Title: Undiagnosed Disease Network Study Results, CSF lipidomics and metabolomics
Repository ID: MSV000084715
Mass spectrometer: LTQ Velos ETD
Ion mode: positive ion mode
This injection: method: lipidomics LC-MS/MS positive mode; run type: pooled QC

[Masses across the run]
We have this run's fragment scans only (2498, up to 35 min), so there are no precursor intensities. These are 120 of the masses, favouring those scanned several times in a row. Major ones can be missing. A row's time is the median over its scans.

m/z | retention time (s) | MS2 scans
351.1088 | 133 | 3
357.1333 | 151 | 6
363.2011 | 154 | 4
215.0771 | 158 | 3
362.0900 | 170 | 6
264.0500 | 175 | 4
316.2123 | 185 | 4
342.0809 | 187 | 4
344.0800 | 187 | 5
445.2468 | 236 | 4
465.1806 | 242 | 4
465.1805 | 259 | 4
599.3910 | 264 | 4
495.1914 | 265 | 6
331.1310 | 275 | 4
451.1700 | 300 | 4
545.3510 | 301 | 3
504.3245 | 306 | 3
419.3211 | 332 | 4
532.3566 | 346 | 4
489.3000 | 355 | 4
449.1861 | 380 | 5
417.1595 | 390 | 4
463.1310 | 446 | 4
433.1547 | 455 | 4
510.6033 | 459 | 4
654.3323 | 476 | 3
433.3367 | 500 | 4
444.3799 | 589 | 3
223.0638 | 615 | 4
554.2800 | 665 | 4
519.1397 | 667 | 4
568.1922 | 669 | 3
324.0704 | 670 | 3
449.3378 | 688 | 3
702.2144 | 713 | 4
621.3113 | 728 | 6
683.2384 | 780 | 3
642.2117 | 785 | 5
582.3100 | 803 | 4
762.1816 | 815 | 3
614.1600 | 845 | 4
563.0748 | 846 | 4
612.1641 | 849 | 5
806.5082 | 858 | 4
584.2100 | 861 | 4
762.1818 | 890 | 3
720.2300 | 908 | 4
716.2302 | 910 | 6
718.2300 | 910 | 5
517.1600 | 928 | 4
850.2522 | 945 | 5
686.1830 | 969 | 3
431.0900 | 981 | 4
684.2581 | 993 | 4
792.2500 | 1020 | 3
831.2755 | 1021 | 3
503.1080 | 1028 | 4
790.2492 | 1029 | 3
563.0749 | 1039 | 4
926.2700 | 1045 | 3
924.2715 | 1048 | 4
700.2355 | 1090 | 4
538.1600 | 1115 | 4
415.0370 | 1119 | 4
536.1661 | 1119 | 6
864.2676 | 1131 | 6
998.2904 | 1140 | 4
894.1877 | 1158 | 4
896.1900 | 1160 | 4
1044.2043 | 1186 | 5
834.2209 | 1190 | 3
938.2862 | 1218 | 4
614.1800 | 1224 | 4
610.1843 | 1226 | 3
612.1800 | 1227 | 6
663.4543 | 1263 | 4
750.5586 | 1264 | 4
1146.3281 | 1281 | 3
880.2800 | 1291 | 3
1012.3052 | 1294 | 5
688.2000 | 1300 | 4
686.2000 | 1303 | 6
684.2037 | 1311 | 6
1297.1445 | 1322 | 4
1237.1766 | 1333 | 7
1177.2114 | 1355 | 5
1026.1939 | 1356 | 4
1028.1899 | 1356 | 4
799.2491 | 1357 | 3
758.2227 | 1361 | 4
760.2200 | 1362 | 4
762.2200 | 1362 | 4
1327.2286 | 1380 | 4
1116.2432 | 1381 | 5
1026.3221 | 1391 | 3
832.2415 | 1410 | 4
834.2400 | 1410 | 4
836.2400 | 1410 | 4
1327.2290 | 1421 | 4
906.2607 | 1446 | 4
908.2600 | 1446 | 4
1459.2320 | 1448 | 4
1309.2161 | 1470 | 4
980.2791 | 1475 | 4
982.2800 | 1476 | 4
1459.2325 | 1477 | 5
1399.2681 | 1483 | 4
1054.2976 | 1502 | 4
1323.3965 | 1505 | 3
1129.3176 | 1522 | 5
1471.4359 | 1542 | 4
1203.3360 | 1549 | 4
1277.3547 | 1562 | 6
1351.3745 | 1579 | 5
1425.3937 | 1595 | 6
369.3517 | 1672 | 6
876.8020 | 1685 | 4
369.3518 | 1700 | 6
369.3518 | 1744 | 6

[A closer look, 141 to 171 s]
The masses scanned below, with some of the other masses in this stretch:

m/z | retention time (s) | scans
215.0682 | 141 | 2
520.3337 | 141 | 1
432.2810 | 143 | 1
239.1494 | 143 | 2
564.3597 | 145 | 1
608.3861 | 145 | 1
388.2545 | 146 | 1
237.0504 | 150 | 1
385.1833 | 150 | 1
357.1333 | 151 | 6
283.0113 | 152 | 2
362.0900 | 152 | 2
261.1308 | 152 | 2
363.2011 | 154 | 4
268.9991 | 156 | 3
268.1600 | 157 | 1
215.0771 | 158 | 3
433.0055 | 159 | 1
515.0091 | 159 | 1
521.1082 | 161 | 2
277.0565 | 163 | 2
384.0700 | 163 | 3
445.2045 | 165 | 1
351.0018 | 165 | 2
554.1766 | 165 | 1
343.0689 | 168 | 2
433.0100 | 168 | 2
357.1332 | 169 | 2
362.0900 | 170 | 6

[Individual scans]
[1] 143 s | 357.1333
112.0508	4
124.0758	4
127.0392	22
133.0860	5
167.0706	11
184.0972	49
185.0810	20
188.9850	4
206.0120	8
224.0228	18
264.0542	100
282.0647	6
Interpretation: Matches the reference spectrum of topiramate. Formula C12H21NO8S, ion [M+NH4]+, structure C1(C)(C)OC2C3OC(C)(C)OC3COC2(COS(N)(=O)=O)O1. Isomers are not excluded.
Peak formulas, by exact mass:
- 282.0647 C9H16NO7S+ (loss of C3H9NO)
- 264.0542 C9H14NO6S+
- 224.0228 C6H10NO6S+
- 185.0810 C9H13O4+
- 184.0972 C9H14NO3+
- 167.0706 C9H11O3+
- 127.0392 C6H7O3+

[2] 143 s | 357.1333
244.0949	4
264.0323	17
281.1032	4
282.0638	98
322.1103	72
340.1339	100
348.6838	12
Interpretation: Composition C12H25N2O8S+; not identified further. A better scan would help confirm this. Some main peaks are unassigned, so the spectrum may be mixed.

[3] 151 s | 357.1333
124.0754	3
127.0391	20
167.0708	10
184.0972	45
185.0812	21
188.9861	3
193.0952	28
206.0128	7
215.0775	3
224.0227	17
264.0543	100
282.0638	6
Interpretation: C12H21NO8S, seen as [M+NH4]+. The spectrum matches topiramate, CC1(C)OC2COC3(COS(N)(=O)=O)OC(C)(C)OC3C2O1 (MSI level 2). Regioisomers cannot be ruled out by MS2.
Peak formulas, by exact mass:
- 282.0638 C9H16NO7S+ (loss of C3H9NO)
- 264.0543 C9H14NO6S+
- 224.0227 C6H10NO6S+
- 185.0812 C9H13O4+
- 184.0972 C9H14NO3+
- 167.0708 C9H11O3+
- 127.0391 C6H7O3+

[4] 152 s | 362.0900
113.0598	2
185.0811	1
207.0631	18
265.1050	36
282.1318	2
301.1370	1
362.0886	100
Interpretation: Appears at about the same time as scan 1, and together they fit one molecule, C12H21NO8S, as [M+NH4]+ there and [M+Na]+ here. [M+Na]+ of topiramate (C12H21NO8S); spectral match. CC1(C)OC2COC3(COS(N)(=O)=O)OC(C)(C)OC3C2O1 No standard was run, so an isomer is possible.
Peak formulas, by exact mass:
- 362.0886 C12H21NNaO8S+ (precursor)
- 282.1318 C12H21NNaO5+ (loss of SO3)
- 265.1050 C12H18NaO5+ (loss of H3NO3S)
- 207.0631 C9H12NaO4+
- 185.0811 C9H13O4+
- 113.0598 C6H9O2+

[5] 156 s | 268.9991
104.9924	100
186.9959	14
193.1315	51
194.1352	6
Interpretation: Reads as salt cluster ion (C6H9O6Na4+). A better scan would help confirm this.

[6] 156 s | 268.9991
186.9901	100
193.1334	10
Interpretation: Reads as salt cluster ion (C6H9O6Na4+). A better scan would help confirm this.

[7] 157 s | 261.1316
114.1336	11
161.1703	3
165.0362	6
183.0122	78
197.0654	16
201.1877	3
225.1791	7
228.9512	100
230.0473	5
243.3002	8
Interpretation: Best ion formula, uncertain: C10H22NaO6+. Another ion of the same compound would help confirm this. Some main peaks are unassigned, so the spectrum may be mixed.

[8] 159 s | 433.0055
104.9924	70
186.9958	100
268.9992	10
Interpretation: Reads as salt cluster ion (C10H15O10Na6+).

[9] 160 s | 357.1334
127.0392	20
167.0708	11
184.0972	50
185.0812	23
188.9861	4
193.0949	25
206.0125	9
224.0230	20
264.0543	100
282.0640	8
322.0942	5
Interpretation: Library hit: topiramate; C12H21NO8S; [M+NH4]+; CC1(C)OC2COC3(COS(N)(=O)=O)OC(C)(C)OC3C2O1. A positional isomer or stereoisomer could give the same spectrum. (Dioxolopyrans).
Peak formulas, by exact mass:
- 282.0640 C9H16NO7S+ (loss of C3H9NO)
- 264.0543 C9H14NO6S+
- 224.0230 C6H10NO6S+
- 185.0812 C9H13O4+
- 184.0972 C9H14NO3+
- 167.0708 C9H11O3+
- 127.0392 C6H7O3+

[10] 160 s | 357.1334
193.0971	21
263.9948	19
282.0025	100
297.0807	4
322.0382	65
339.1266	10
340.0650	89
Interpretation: Composition C12H25N2O8S+; not identified further. A better scan would help confirm this. Some main peaks are unassigned, so the spectrum may be mixed.

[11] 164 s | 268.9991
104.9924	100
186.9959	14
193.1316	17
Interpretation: Reads as salt cluster ion (C6H9O6Na4+). A better scan would help confirm this.

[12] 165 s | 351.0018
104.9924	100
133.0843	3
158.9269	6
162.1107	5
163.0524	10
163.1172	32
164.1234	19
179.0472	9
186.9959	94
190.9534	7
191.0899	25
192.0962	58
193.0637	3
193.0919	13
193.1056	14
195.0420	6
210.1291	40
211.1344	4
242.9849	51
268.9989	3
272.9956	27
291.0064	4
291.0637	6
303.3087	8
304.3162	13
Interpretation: Reads as salt cluster ion (C8H12O8Na5+). A better scan would help confirm this.

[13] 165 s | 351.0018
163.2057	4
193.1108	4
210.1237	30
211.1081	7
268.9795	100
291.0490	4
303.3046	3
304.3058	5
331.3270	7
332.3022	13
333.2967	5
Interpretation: Reads as salt cluster ion (C8H12O8Na5+). A better scan would help confirm this.

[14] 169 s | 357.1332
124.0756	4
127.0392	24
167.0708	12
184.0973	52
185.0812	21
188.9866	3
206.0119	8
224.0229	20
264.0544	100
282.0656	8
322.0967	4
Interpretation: topiramate, C12H21NO8S, [M+NH4]+, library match (level 2). SMILES CC1(C)OC2COC3(COS(N)(=O)=O)OC(C)(C)OC3C2O1 No standard was run, so an isomer is possible. Belongs to Dioxolopyrans.
Peak formulas, by exact mass:
- 322.0967 C12H20NO7S+ (loss of H2O + NH3)
- 282.0656 C9H16NO7S+ (loss of C3H9NO)
- 264.0544 C9H14NO6S+
- 224.0229 C6H10NO6S+
- 185.0812 C9H13O4+
- 184.0973 C9H14NO3+
- 167.0708 C9H11O3+
- 127.0392 C6H7O3+

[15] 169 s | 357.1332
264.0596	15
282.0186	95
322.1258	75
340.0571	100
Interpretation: Composition C12H25N2O8S+; not identified further. A better scan would help confirm this. Some main peaks are unassigned, so the spectrum may be mixed.

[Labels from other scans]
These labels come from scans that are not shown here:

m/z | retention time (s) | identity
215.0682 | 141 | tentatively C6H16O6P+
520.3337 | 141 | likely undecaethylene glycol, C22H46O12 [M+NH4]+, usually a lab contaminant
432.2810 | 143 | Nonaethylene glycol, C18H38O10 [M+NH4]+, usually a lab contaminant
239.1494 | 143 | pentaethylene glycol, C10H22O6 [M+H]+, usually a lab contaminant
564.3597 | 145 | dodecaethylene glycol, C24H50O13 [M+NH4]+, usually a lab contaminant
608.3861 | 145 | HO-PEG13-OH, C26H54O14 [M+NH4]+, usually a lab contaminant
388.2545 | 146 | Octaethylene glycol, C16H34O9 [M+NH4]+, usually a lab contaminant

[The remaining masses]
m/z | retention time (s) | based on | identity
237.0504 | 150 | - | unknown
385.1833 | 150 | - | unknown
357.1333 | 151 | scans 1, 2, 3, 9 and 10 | putatively topiramate or an isomer, C12H21NO8S [M+NH4]+
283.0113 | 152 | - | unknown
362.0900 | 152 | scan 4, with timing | probably [M+Na]+ of the molecule that gives 357.1333 (putatively topiramate or an isomer)
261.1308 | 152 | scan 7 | tentatively C10H22NaO6+ (the spectrum may be mixed)
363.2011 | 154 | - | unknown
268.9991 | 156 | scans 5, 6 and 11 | probably a salt cluster ion
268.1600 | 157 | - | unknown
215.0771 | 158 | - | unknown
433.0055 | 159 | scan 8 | probably a salt cluster ion
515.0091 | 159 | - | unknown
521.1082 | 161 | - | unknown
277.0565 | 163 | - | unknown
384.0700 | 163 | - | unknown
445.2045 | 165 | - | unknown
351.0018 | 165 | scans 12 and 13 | probably a salt cluster ion
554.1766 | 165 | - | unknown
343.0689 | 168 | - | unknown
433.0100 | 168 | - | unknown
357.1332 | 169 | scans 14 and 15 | putatively topiramate or an isomer, C12H21NO8S [M+NH4]+
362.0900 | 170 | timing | probably [M+Na]+ of the molecule that gives 357.1332 (putatively topiramate or an isomer)

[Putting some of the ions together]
- At 151 s, 2 masses probably come from one molecule, putatively topiramate or an isomer (C12H21NO8S): 357.1333 [M+NH4]+ and 362.0900 [M+Na]+.
- At 169 s, 2 masses probably come from one molecule, putatively topiramate or an isomer (C12H21NO8S): 357.1332 [M+NH4]+ and 362.0900 [M+Na]+.